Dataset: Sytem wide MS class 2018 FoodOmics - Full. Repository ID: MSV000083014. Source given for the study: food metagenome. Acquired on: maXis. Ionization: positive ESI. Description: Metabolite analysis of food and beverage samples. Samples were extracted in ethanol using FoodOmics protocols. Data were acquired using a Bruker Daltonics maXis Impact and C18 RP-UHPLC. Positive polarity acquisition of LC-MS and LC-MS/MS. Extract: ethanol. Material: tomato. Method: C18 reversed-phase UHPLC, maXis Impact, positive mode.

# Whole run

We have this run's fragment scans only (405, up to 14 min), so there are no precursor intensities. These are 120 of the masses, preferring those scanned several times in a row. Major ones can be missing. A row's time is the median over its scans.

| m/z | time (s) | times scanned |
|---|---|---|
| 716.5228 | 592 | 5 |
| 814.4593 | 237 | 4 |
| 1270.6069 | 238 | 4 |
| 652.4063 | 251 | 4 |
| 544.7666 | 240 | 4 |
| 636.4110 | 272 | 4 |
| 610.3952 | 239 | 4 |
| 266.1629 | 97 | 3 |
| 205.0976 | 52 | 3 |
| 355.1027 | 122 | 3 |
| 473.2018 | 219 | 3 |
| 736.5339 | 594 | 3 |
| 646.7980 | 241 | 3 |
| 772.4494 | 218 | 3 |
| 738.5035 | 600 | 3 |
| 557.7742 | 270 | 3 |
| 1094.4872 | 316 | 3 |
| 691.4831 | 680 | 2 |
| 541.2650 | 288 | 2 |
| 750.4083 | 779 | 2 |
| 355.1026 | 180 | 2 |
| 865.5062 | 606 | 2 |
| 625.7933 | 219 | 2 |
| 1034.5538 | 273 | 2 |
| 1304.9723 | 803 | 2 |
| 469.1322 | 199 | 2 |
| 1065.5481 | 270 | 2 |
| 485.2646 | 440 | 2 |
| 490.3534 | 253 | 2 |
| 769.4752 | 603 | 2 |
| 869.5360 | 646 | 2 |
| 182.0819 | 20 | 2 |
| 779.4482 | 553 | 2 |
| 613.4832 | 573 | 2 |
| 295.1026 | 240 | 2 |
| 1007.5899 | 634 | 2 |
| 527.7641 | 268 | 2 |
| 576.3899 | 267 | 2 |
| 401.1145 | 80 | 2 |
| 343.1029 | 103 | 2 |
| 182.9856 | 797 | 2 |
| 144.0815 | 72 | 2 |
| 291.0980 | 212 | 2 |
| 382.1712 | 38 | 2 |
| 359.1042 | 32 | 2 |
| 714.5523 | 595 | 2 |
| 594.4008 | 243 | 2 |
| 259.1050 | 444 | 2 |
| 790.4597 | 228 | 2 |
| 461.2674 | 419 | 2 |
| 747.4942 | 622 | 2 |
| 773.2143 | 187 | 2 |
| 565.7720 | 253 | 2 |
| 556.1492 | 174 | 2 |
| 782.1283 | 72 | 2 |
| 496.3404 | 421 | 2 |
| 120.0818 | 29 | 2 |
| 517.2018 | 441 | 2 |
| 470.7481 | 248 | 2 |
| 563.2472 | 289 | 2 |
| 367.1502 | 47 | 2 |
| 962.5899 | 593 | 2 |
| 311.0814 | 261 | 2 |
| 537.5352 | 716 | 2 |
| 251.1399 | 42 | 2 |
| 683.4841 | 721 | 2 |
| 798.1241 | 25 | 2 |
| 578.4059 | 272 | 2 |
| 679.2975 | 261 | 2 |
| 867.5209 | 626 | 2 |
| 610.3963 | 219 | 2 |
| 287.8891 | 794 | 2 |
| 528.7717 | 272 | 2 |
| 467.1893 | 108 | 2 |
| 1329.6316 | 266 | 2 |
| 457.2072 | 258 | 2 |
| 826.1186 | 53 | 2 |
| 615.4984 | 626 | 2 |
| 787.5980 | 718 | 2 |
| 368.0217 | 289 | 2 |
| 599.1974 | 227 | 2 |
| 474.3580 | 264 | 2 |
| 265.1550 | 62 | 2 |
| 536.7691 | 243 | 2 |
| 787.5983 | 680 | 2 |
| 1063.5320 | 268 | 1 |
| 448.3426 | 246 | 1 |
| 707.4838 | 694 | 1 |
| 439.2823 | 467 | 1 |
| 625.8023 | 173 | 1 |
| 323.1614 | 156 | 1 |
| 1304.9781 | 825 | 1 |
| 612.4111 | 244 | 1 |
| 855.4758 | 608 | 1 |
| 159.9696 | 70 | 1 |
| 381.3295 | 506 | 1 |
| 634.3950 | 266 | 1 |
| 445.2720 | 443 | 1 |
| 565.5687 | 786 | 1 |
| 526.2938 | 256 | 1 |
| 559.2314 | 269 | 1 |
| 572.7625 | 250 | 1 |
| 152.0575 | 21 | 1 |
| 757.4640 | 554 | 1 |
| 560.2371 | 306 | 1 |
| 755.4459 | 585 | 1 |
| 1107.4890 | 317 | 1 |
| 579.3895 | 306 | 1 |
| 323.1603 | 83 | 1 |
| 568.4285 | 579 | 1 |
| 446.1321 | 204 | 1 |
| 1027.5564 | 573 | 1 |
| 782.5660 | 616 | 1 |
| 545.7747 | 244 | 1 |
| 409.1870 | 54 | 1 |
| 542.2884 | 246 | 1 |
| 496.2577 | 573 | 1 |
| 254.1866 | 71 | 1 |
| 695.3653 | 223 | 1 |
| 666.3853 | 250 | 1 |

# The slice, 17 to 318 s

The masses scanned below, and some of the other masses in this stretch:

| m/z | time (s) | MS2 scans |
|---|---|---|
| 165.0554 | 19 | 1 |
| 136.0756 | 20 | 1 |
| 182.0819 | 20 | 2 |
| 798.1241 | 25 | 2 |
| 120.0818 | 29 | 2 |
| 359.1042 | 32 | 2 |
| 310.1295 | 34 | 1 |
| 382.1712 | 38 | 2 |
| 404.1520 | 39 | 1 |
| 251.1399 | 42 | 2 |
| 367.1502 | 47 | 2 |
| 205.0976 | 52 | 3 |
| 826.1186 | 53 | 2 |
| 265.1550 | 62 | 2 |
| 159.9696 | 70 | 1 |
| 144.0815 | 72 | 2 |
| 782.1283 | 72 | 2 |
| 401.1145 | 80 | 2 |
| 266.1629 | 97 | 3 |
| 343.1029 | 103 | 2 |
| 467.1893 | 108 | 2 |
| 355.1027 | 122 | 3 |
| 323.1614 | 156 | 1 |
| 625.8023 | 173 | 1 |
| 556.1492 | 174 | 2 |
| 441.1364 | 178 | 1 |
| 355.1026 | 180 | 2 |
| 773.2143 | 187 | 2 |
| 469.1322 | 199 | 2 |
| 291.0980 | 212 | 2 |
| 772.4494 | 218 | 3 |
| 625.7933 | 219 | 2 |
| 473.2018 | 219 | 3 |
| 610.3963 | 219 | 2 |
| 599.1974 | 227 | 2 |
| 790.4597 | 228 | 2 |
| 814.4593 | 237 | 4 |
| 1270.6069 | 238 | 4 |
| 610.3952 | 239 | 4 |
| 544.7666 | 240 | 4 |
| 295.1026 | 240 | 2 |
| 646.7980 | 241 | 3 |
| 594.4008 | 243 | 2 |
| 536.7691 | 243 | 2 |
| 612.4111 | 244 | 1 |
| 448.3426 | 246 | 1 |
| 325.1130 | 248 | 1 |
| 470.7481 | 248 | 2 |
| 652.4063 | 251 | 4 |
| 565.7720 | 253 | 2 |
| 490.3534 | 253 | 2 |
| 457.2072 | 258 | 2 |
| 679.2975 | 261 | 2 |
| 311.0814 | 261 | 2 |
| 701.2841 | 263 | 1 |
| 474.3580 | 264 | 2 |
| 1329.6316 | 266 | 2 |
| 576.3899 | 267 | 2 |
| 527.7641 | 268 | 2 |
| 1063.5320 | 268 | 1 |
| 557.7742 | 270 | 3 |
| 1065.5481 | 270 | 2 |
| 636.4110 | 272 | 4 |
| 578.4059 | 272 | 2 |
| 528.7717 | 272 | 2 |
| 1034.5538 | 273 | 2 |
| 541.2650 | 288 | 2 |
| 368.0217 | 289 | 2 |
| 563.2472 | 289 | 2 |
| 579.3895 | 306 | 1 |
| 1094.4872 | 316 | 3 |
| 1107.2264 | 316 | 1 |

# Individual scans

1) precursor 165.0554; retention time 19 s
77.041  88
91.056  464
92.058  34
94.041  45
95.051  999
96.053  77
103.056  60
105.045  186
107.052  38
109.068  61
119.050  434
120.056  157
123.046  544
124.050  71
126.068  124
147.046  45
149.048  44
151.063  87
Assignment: Ion formula probably C9H9O3+. This ion alone may not settle the call. Much of the strong signal is not assigned to this ion.

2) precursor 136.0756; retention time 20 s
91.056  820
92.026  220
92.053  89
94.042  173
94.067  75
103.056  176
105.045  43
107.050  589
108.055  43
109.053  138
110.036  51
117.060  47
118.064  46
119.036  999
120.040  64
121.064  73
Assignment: Composition C8H10NO+; not identified further. May be an in-source fragment.

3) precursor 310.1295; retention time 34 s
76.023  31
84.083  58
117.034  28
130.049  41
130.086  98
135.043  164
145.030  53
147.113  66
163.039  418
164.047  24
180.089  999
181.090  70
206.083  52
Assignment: Composition C15H20NO6+; not identified further. This scan alone may not settle the call. Much of the strong signal is not assigned to this ion.

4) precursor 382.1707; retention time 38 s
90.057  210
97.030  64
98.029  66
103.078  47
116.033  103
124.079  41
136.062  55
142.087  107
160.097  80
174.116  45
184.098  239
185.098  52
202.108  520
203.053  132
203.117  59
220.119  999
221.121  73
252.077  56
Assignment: [M+H]+ of C15H27NO10; a weak lead is CC(C)(COC1OC(CO)C(O)C(O)C1O)C(O)C(=O)NCCC(=O)O or something close to it. Class: Fatty Acyls. This scan alone may not settle the call.
Assigned peaks: m/z 97.030 C5H5O2+; m/z 142.087 C7H12NO2+; m/z 160.097 C7H14NO3+; m/z 184.098 C9H14NO3+; m/z 185.098 C13H13O+; m/z 202.108 C9H16NO4+; m/z 220.119 C9H18NO5+
Chance of each structure for C15H27NO10 [M+H]+: CC(C)(COC1OC(CO)C(O)C(O)C1O)C(O)C(=O)NCCC(=O)O (0.19); not listed (0.81)

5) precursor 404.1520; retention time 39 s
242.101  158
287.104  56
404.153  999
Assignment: Comes out with scan 4, and the two masses fit one molecule, C15H27NO10, as [M+H]+ there and [M+Na]+ here. The ion is then C15H27NNaO10+.
Assigned peaks: m/z 242.101 C9H17NNaO5+; m/z 404.153 precursor
Chance of each structure for C15H27NO10 [M+Na]+: CC(C)(COC1OC(CO)C(O)C(O)C1O)C(O)C(=O)NCCC(=O)O (0.10); not listed (0.90)

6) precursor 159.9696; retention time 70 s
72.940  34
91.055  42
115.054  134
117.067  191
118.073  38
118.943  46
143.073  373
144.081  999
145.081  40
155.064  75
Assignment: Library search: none. No confident formula.

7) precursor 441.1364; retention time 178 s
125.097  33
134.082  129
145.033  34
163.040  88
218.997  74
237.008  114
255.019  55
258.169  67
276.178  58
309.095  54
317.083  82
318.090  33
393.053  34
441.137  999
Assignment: Composition C18H26NaO11+; not identified further. This scan alone may not settle the call.

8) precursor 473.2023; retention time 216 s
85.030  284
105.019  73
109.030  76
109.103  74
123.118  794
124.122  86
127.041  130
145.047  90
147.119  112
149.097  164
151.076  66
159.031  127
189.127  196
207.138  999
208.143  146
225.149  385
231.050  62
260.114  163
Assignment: Likely formula C22H32O11 ([M+H]+, ion C22H33O11+).
Assigned peaks: m/z 105.019 C3H5O4+; m/z 123.118 C9H15+; m/z 149.097 C10H13O+; m/z 151.076 C9H11O2+; m/z 189.127 C13H17O+; m/z 207.138 C13H19O2+; m/z 225.149 C13H21O3+; m/z 231.050 C9H11O7+

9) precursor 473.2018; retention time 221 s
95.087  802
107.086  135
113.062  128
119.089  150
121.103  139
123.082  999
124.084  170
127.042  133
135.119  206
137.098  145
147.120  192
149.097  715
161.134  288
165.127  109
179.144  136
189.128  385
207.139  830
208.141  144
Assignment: Likely formula C22H32O11 ([M+H]+, ion C22H33O11+).
Assigned peaks: m/z 107.086 C8H11+; m/z 121.103 C9H13+; m/z 123.082 C8H11O+; m/z 137.098 C9H13O+; m/z 149.097 C10H13O+; m/z 161.134 C12H17+; m/z 165.127 C11H17O+; m/z 179.144 C12H19O+; m/z 189.128 C13H17O+; m/z 207.139 C13H19O2+

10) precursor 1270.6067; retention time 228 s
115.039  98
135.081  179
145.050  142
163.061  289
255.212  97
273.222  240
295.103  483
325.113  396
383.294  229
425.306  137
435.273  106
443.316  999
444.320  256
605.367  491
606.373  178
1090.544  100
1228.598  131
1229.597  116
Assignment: Composition C58H96NO29+; not identified further. Class: Steroids and steroid derivatives.
Assigned peaks: m/z 115.039 C5H7O3+; m/z 135.081 C9H11O+; m/z 145.050 C6H9O4+; m/z 163.061 C6H11O5+; m/z 255.212 C19H27+; m/z 273.222 C19H29O+; m/z 295.103 C11H19O9+; m/z 325.113 C12H21O10+; m/z 383.294 C26H39O2+; m/z 425.306 C28H41O3+; m/z 435.273 C32H35O+; m/z 443.316 C28H43O4+; m/z 1090.544 C52H84NO23+; m/z 1228.598 C56H94NO28+ loss of C2H2O

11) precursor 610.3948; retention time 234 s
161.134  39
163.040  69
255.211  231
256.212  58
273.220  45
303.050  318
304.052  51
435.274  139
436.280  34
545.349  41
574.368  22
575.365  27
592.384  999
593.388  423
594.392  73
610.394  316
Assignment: Likely formula C33H55NO9 ([M+H]+, ion C33H56NO9+). Class: Steroids and steroid derivatives.
Assigned peaks: m/z 163.040 C9H7O3+; m/z 255.211 C19H27+; m/z 303.050 C15H11O7+; m/z 435.274 C25H39O6+; m/z 545.349 C32H49O7+; m/z 592.384 C33H54NO8+ loss of H2O; m/z 610.394 precursor
Chance of each structure for C33H55NO9 [M+H]+: CC1C2C(CC3C4CCC5CC(OC6OC(CO)C(O)C(O)C6O)CCC5(C)C4CCC32C)OC12NCC(CO)CC2O (in silico) (0.18); not listed (0.82)

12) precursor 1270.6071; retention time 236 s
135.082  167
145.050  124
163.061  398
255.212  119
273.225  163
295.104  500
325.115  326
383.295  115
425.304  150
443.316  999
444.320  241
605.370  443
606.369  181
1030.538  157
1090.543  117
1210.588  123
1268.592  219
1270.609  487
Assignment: Composition C58H96NO29+; not identified further. Class: Steroids and steroid derivatives.
Assigned peaks: m/z 135.082 C9H11O+; m/z 145.050 C6H9O4+; m/z 163.061 C6H11O5+; m/z 255.212 C19H27+; m/z 295.104 C11H19O9+; m/z 325.115 C12H21O10+; m/z 383.295 C26H39O2+; m/z 443.316 C28H43O4+; m/z 1090.543 C52H84NO23+; m/z 1210.588 C56H92NO27+ loss of C2H4O2; m/z 1270.609 precursor

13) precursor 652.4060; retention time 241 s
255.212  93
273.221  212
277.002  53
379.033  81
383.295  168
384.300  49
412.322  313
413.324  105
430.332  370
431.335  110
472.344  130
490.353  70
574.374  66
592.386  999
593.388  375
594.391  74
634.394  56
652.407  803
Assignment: Likely formula C35H57NO10 ([M+H]+, ion C35H58NO10+). Class: Steroids and steroid derivatives.
Assigned peaks: m/z 255.212 C19H27+; m/z 273.221 C19H29O+; m/z 383.295 C26H39O2+; m/z 412.322 C27H42NO2+; m/z 430.332 C27H44NO3+; m/z 472.344 C29H46NO4+; m/z 490.353 C29H48NO5+; m/z 592.386 C33H54NO8+ loss of C2H4O2; m/z 634.394 C35H56NO9+ loss of H2O; m/z 652.407 precursor
Chance of each structure for C35H57NO10 [M+H]+: CC(=O)OC1CC(CO)CNC12OC1CC3C4CCC5CC(OC6OC(CO)C(O)C(O)C6O)CCC5(C)C4CCC3(C)C1C2C (in silico) (0.15); not listed (0.85)

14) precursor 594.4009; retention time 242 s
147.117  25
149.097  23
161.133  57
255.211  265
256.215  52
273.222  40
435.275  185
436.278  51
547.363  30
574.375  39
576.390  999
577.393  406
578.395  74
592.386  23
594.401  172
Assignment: Likely formula C33H55NO8 ([M+H]+, ion C33H56NO8+). Class: Steroids and steroid derivatives.
Assigned peaks: m/z 161.133 C12H17+; m/z 255.211 C19H27+; m/z 273.222 C19H29O+; m/z 435.275 C25H39O6+; m/z 576.390 C33H54NO7+ loss of H2O; m/z 594.401 precursor
Chance of each structure for C33H55NO8 [M+H]+: CC1CNC2(OC3CC4C5CCC6CC(OC7OC(CO)C(O)C(O)C7O)CCC6(C)C5CCC4(C)C3C2C)C(O)C1 (in silico) (0.18); not listed (0.82)

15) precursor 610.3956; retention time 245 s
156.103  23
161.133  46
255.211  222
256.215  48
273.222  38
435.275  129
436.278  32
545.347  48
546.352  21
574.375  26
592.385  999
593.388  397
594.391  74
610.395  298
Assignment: Likely formula C33H55NO9 ([M+H]+, ion C33H56NO9+). Class: Steroids and steroid derivatives.
Assigned peaks: m/z 161.133 C12H17+; m/z 255.211 C19H27+; m/z 435.275 C25H39O6+; m/z 545.347 C32H49O7+; m/z 592.385 C33H54NO8+ loss of H2O; m/z 610.395 precursor
Chance of each structure for C33H55NO9 [M+H]+: CC1C2C(CC3C4CCC5CC(OC6OC(CO)C(O)C(O)C6O)CCC5(C)C4CCC32C)OC12NCC(CO)CC2O (in silico) (0.18); not listed (0.82)

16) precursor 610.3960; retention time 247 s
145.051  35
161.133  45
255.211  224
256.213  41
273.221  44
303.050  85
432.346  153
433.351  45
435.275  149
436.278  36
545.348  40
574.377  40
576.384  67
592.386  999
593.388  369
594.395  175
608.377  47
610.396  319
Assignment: Likely formula C33H55NO9 ([M+H]+, ion C33H56NO9+). Class: Steroids and steroid derivatives.
Assigned peaks: m/z 161.133 C12H17+; m/z 255.211 C19H27+; m/z 273.221 C19H29O+; m/z 303.050 C15H11O7+; m/z 435.275 C25H39O6+; m/z 545.348 C32H49O7+; m/z 592.386 C33H54NO8+ loss of H2O; m/z 610.396 precursor
Chance of each structure for C33H55NO9 [M+H]+: CC1C2C(CC3C4CCC5CC(OC6OC(CO)C(O)C(O)C6O)CCC5(C)C4CCC32C)OC12NCC(CO)CC2O (in silico) (0.18); not listed (0.82)

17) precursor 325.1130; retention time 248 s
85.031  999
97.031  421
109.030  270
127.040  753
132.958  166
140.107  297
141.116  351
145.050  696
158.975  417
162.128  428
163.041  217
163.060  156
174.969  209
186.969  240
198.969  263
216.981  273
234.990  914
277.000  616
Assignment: Composition C12H21O10+; not identified further. Much of the strong signal is not assigned to this ion.

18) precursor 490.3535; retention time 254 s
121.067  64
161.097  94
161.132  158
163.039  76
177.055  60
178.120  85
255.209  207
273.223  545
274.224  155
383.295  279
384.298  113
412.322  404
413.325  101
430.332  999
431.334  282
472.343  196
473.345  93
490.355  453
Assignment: Likely formula C29H47NO5 ([M+H]+, ion C29H48NO5+). Class: Steroids and steroid derivatives.
Assigned peaks: m/z 161.097 C11H13O+; m/z 177.055 C10H9O3+; m/z 273.223 C19H29O+; m/z 383.295 C26H39O2+; m/z 412.322 C27H42NO2+ loss of C2H6O3; m/z 430.332 C27H44NO3+ loss of C2H4O2; m/z 472.343 C29H46NO4+ loss of H2O; m/z 490.355 precursor
Chance of each structure for C29H47NO5 [M+H]+: CC(=O)OC1CC(CO)CNC12OC1CC3C4CCC5CC(O)CCC5(C)C4CCC3(C)C1C2C (in silico) (0.15); CC(=O)OC1CCC2(C)C(CCC3C2CCC2(C)C3CC3OC4(NCC(CO)CC4O)C(C)C32)C1 (in silico) (0.03); not listed (0.82)

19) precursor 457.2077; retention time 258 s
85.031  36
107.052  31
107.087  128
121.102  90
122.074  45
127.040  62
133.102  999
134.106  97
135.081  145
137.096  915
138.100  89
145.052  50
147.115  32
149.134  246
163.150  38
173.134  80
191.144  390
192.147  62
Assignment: Composition C22H33O10+; not identified further. Class: Fatty Acyls.
Assigned peaks: m/z 107.087 C8H11+; m/z 121.102 C9H13+; m/z 127.040 C6H7O3+; m/z 133.102 C10H13+; m/z 135.081 C9H11O+; m/z 137.096 C9H13O+; m/z 149.134 C11H17+; m/z 173.134 C13H17+; m/z 191.144 C13H19O+

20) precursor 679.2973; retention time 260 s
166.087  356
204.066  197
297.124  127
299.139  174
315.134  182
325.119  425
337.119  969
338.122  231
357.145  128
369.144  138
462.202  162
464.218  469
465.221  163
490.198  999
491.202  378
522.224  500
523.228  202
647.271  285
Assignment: Tentatively Hv-NCC-1, COC(=O)C1C(=O)c2c([nH]c(Cc3[nH]c(C=O)c(C)c3CCO)c2C)C1c1[nH]c(CC2NC(=O)C(C(O)CO)=C2C)c(C)c1CCC(=O)O (C35H42N4O10, [M+H]+). Class: Tetrapyrroles and derivatives.
Assigned peaks: m/z 166.087 C9H12NO2+; m/z 204.066 C11H10NO3+; m/z 297.124 C17H17N2O3+; m/z 299.139 C17H19N2O3+; m/z 315.134 C17H19N2O4+; m/z 325.119 C18H17N2O4+; m/z 337.119 C19H17N2O4+; m/z 357.145 C19H21N2O5+; m/z 464.218 C26H30N3O5+; m/z 490.198 C27H28N3O6+; m/z 647.271 C34H39N4O9+ loss of CH4O
Chance of each structure for C35H42N4O10 [M+H]+: Hv-NCC-1, COC(=O)C1C(=O)c2c([nH]c(Cc3[nH]c(C=O)c(C)c3CCO)c2C)C1c1[nH]c(CC2NC(=O)C(C(O)CO)=C2C)c(C)c1CCC(=O)O (0.69); not listed (0.31)

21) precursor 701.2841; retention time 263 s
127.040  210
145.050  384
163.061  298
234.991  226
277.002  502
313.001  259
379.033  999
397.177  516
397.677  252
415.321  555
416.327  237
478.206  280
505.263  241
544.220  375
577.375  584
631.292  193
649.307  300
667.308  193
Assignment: Comes out with scan 20, and the two masses fit one molecule, C35H42N4O10, as [M+H]+ there and [M+Na]+ here. So this ion is probably C35H42N4NaO10+.
Assigned peaks: m/z 127.040 C6H7O3+
Chance of each structure for C35H42N4O10 [M+Na]+: Hv-NCC-1, COC(=O)C1C(=O)c2c([nH]c(Cc3[nH]c(C=O)c(C)c3CCO)c2C)C1c1[nH]c(CC2NC(=O)C(C(O)CO)=C2C)c(C)c1CCC(=O)O (0.38); not listed (0.62)

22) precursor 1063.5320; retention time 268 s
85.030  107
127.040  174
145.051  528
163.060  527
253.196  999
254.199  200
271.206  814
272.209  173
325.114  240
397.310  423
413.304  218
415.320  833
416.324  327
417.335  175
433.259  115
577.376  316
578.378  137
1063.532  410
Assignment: [M+H-H2O]+ of C51H84O24; a weak lead is CC(CCC1(O)OC2CC3C4CC=C5CC(OC6OC(CO)C(OC7OC(CO)C(O)C(O)C7OC7OC(CO)C(O)C(O)C7O)C(O)C6O)CCC5(C)C4CCC3(C)C2C1C)COC1OC(CO)C(O)C(O)C1O or something close to it. Class: Steroids and steroid derivatives.
Assigned peaks: m/z 127.040 C6H7O3+; m/z 145.051 C6H9O4+; m/z 163.060 C6H11O5+; m/z 253.196 C19H25+; m/z 271.206 C19H27O+; m/z 325.114 C12H21O10+; m/z 397.310 C27H41O2+; m/z 433.259 C25H37O6+; m/z 1063.532 precursor

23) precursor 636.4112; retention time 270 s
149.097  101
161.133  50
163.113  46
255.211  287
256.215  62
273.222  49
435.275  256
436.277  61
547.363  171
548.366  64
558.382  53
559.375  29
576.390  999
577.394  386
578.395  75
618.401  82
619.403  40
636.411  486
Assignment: Likely formula C35H57NO9 ([M+H]+, ion C35H58NO9+). Class: Steroids and steroid derivatives.
Assigned peaks: m/z 149.097 C10H13O+; m/z 161.133 C12H17+; m/z 163.113 C11H15O+; m/z 255.211 C19H27+; m/z 273.222 C19H29O+; m/z 435.275 C25H39O6+; m/z 547.363 C32H51O7+ loss of C3H7NO2; m/z 558.382 C33H52NO6+ loss of C2H6O3; m/z 576.390 C33H54NO7+ loss of C2H4O2; m/z 618.401 C35H56NO8+ loss of H2O; m/z 636.411 precursor
Chance of each structure for C35H57NO9 [M+H]+: CC(=O)OC1CC(C)CNC12OC1CC3C4CCC5CC(OC6OC(CO)C(O)C(O)C6O)CCC5(C)C4CCC3(C)C1C2C (in silico) (0.19); not listed (0.81)

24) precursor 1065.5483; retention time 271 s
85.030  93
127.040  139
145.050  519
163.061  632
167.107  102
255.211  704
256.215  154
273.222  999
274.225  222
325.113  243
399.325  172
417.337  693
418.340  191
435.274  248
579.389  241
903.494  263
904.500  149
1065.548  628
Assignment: Composition C51H85O23+; not identified further. Class: Steroids and steroid derivatives.
Assigned peaks: m/z 127.040 C6H7O3+; m/z 145.050 C6H9O4+; m/z 163.061 C6H11O5+; m/z 167.107 C10H15O2+; m/z 255.211 C19H27+; m/z 273.222 C19H29O+; m/z 325.113 C12H21O10+; m/z 417.337 C27H45O3+; m/z 435.274 C25H39O6+; m/z 1065.548 precursor

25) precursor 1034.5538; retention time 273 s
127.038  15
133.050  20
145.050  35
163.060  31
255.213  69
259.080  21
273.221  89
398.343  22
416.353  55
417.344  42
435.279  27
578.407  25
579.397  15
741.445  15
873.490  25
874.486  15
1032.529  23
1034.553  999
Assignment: Composition C50H84NO21+; not identified further.
Assigned peaks: m/z 133.050 C5H9O4+; m/z 145.050 C6H9O4+; m/z 163.060 C6H11O5+; m/z 255.213 C19H27+; m/z 273.221 C19H29O+; m/z 398.343 C27H44NO+; m/z 416.353 C27H46NO2+; m/z 578.407 C33H56NO7+; m/z 579.397 C36H53NO5+•; m/z 741.445 C39H65O13+; m/z 873.490 C44H73O17+; m/z 874.486 C43H72NO17+; m/z 1034.553 precursor

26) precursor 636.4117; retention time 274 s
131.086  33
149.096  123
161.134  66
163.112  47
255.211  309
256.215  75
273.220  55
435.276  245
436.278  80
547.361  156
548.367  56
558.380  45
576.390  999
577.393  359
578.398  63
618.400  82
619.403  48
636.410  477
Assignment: Likely formula C35H57NO9 ([M+H]+, ion C35H58NO9+). Class: Steroids and steroid derivatives.
Assigned peaks: m/z 149.096 C10H13O+; m/z 161.134 C12H17+; m/z 163.112 C11H15O+; m/z 255.211 C19H27+; m/z 435.276 C25H39O6+; m/z 558.380 C33H52NO6+ loss of C2H6O3; m/z 576.390 C33H54NO7+ loss of C2H4O2; m/z 618.400 C35H56NO8+ loss of H2O; m/z 636.410 precursor
Chance of each structure for C35H57NO9 [M+H]+: CC(=O)OC1CC(C)CNC12OC1CC3C4CCC5CC(OC6OC(CO)C(O)C(O)C6O)CCC5(C)C4CCC3(C)C1C2C (in silico) (0.19); not listed (0.81)

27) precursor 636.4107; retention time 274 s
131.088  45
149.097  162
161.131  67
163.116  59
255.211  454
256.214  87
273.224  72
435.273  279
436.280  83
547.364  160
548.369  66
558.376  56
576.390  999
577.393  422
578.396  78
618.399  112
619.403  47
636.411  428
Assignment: Likely formula C35H57NO9 ([M+H]+, ion C35H58NO9+). Class: Steroids and steroid derivatives.
Assigned peaks: m/z 149.097 C10H13O+; m/z 255.211 C19H27+; m/z 273.224 C19H29O+; m/z 547.364 C32H51O7+ loss of C3H7NO2; m/z 576.390 C33H54NO7+ loss of C2H4O2; m/z 636.411 precursor
Chance of each structure for C35H57NO9 [M+H]+: CC(=O)OC1CC(C)CNC12OC1CC3C4CCC5CC(OC6OC(CO)C(O)C(O)C6O)CCC5(C)C4CCC3(C)C1C2C (in silico) (0.19); not listed (0.81)

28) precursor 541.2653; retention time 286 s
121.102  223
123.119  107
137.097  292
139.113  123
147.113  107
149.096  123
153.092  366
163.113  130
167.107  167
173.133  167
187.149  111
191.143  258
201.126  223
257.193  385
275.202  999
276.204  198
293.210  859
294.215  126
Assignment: Composition C27H41O11+; not identified further.
Assigned peaks: m/z 121.102 C9H13+; m/z 137.097 C9H13O+; m/z 139.113 C9H15O+; m/z 153.092 C9H13O2+; m/z 163.113 C11H15O+; m/z 167.107 C10H15O2+; m/z 173.133 C13H17+; m/z 187.149 C14H19+; m/z 191.143 C13H19O+; m/z 257.193 C18H25O+; m/z 275.202 C18H27O2+

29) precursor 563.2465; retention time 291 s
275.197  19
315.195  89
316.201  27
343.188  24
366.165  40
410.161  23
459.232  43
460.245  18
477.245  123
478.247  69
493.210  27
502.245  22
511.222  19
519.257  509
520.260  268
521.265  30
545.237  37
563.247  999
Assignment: Likely formula C27H40O11 ([M+Na]+, ion C27H40NaO11+).
Assigned peaks: m/z 343.188 C19H28NaO4+; m/z 493.210 C25H33O10+; m/z 519.257 C26H40NaO9+ loss of CO2; m/z 545.237 C27H38NaO10+ loss of H2O; m/z 563.247 precursor

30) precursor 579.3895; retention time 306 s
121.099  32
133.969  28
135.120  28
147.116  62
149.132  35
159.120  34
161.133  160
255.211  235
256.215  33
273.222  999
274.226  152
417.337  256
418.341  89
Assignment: Likely Timosaponin a1, CC1CCC2(OC1)OC1CC3C4CCC5CC(OC6OC(CO)C(O)C(O)C6O)CCC5(C)C4CCC3(C)C1C2C or a close isomer (C33H54O8, [M+H]+).
Assigned peaks: m/z 161.133 C12H17+; m/z 255.211 C19H27+; m/z 273.222 C19H29O+; m/z 417.337 C27H45O3+
Chance of each structure: Timosaponin a1, CC1CCC2(OC1)OC1CC3C4CCC5CC(OC6OC(CO)C(O)C(O)C6O)CCC5(C)C4CCC3(C)C1C2C as [M+H]+ (0.48); Asparagoside B, CC(CCC1(O)OC2CC3C4CCC5CC(O)CCC5(C)C4CCC3(C)C2C1C)COC1OC(CO)C(O)C(O)C1O as [M+H-H2O]+ (0.05); CC1CCC2(OC1)OC1CC3C4CCC5CC(OC(O)C(O)=C(O)C(O)CCO)CCC5(C)C4CCC3(C)C1C2C as [M+H]+ (0.03); not listed (0.44)

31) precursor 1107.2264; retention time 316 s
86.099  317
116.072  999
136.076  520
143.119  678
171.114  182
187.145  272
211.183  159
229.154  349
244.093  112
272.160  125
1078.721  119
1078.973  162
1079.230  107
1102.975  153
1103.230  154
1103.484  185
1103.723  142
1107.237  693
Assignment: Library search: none. No confident formula. Small ions: 143.119 C7H15N2O+, 116.072 C5H10NO2+.

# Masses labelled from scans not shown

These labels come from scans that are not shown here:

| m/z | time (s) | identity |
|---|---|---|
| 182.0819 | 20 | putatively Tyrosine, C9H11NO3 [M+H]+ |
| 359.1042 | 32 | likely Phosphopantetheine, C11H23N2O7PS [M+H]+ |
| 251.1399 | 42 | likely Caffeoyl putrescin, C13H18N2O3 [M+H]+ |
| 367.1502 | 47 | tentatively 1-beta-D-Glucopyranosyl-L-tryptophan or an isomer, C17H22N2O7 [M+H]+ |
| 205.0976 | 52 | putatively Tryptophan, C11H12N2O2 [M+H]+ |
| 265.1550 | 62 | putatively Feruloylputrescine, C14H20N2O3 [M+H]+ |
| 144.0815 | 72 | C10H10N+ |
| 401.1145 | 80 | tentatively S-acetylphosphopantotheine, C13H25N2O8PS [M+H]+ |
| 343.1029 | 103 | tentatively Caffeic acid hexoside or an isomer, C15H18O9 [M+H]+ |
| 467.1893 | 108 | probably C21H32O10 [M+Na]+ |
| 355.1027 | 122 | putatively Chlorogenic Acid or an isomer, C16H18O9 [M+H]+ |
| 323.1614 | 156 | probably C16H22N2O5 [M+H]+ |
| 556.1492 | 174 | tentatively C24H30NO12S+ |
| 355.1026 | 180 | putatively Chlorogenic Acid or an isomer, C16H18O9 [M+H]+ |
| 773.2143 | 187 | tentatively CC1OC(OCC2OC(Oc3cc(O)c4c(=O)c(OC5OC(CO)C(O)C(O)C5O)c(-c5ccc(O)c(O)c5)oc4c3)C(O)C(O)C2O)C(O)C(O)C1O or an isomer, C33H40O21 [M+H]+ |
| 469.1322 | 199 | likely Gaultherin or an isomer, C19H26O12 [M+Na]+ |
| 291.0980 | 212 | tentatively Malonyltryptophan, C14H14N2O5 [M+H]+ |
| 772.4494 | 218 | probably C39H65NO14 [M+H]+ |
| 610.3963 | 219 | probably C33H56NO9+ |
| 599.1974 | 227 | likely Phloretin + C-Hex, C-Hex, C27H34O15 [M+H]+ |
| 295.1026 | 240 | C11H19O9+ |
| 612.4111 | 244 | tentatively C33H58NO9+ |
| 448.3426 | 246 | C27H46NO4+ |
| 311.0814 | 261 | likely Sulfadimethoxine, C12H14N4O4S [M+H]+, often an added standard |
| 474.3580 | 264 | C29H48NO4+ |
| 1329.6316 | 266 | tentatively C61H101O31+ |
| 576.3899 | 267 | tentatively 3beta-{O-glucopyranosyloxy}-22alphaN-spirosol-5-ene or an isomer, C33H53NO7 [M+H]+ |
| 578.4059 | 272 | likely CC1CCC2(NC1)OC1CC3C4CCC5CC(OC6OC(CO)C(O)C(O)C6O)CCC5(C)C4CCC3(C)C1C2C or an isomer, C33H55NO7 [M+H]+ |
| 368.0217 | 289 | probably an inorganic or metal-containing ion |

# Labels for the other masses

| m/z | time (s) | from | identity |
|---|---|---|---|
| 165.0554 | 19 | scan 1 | tentatively C9H9O3+ (the spectrum may be mixed) |
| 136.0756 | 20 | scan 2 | probably C8H10NO+ |
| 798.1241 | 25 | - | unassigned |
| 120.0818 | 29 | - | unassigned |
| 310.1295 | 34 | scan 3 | probably C15H20NO6+ (the spectrum may be mixed) |
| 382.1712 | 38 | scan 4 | tentatively CC(C)(COC1OC(CO)C(O)C(O)C1O)C(O)C(=O)NCCC(=O)O or an isomer, C15H27NO10 [M+H]+ |
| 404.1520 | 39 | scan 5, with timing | probably [M+Na]+ of the molecule that gives 382.1712 (C15H27NO10) |
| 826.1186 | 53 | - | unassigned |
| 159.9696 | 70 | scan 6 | unassigned |
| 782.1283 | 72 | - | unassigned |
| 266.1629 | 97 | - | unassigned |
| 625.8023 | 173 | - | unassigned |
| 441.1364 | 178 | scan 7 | probably C18H26NaO11+ |
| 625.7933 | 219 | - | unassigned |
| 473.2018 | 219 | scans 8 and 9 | probably C22H32O11 [M+H]+ |
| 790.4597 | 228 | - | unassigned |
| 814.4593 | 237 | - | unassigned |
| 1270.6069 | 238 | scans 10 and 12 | C58H96NO29+ |
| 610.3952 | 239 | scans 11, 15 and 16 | probably C33H55NO9 [M+H]+ |
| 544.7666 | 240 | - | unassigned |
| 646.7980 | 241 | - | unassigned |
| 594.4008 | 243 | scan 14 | probably C33H55NO8 [M+H]+ |
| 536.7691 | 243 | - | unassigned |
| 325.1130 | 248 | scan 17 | probably C12H21O10+ (the spectrum may be mixed) |
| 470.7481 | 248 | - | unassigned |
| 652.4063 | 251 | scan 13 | probably C35H57NO10 [M+H]+ |
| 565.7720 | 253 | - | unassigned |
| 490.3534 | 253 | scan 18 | probably C29H47NO5 [M+H]+ |
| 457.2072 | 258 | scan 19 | C22H33O10+ |
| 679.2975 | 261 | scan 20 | tentatively Hv-NCC-1, C35H42N4O10 [M+H]+ |
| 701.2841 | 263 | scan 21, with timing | probably [M+Na]+ of the molecule that gives 679.2975 (tentatively Hv-NCC-1) |
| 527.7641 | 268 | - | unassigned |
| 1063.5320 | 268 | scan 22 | tentatively CC(CCC1(O)OC2CC3C4CC=C5CC(OC6OC(CO)C(OC7OC(CO)C(O)C(O)C7OC7OC(CO)C(O)C(O)C7O)C(O)C6O)CCC5(C)C4CCC3(C)C2C1C)COC1OC(CO)C(O)C(O)C1O or an isomer, C51H84O24 [M+H-H2O]+ |
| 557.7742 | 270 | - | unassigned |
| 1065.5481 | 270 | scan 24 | C51H85O23+ |
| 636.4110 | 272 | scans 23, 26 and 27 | probably C35H57NO9 [M+H]+ |
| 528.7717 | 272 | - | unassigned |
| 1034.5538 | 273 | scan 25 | C50H84NO21+ |
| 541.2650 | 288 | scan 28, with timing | probably [M+H]+ of the molecule that gives 563.2472 (C27H40O11) |
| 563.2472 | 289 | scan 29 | probably C27H40O11 [M+Na]+ |
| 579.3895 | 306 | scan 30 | likely Timosaponin a1 or an isomer, C33H54O8 [M+H]+ |
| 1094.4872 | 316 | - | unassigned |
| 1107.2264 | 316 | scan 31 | unassigned |

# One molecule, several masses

- At 38 s, 2 masses probably come from one molecule, tentatively CC(C)(COC1OC(CO)C(O)C(O)C1O)C(O)C(=O)NCCC(=O)O or an isomer (C15H27NO10): 382.1712 [M+H]+ and 404.1520 [M+Na]+.
- At 261 s, 2 masses probably come from one molecule, tentatively Hv-NCC-1 (C35H42N4O10): 679.2975 [M+H]+ and 701.2841 [M+Na]+.
- At 289 s, 2 masses probably come from one molecule, C27H40O11: 563.2472 [M+Na]+ and 541.2650 [M+H]+.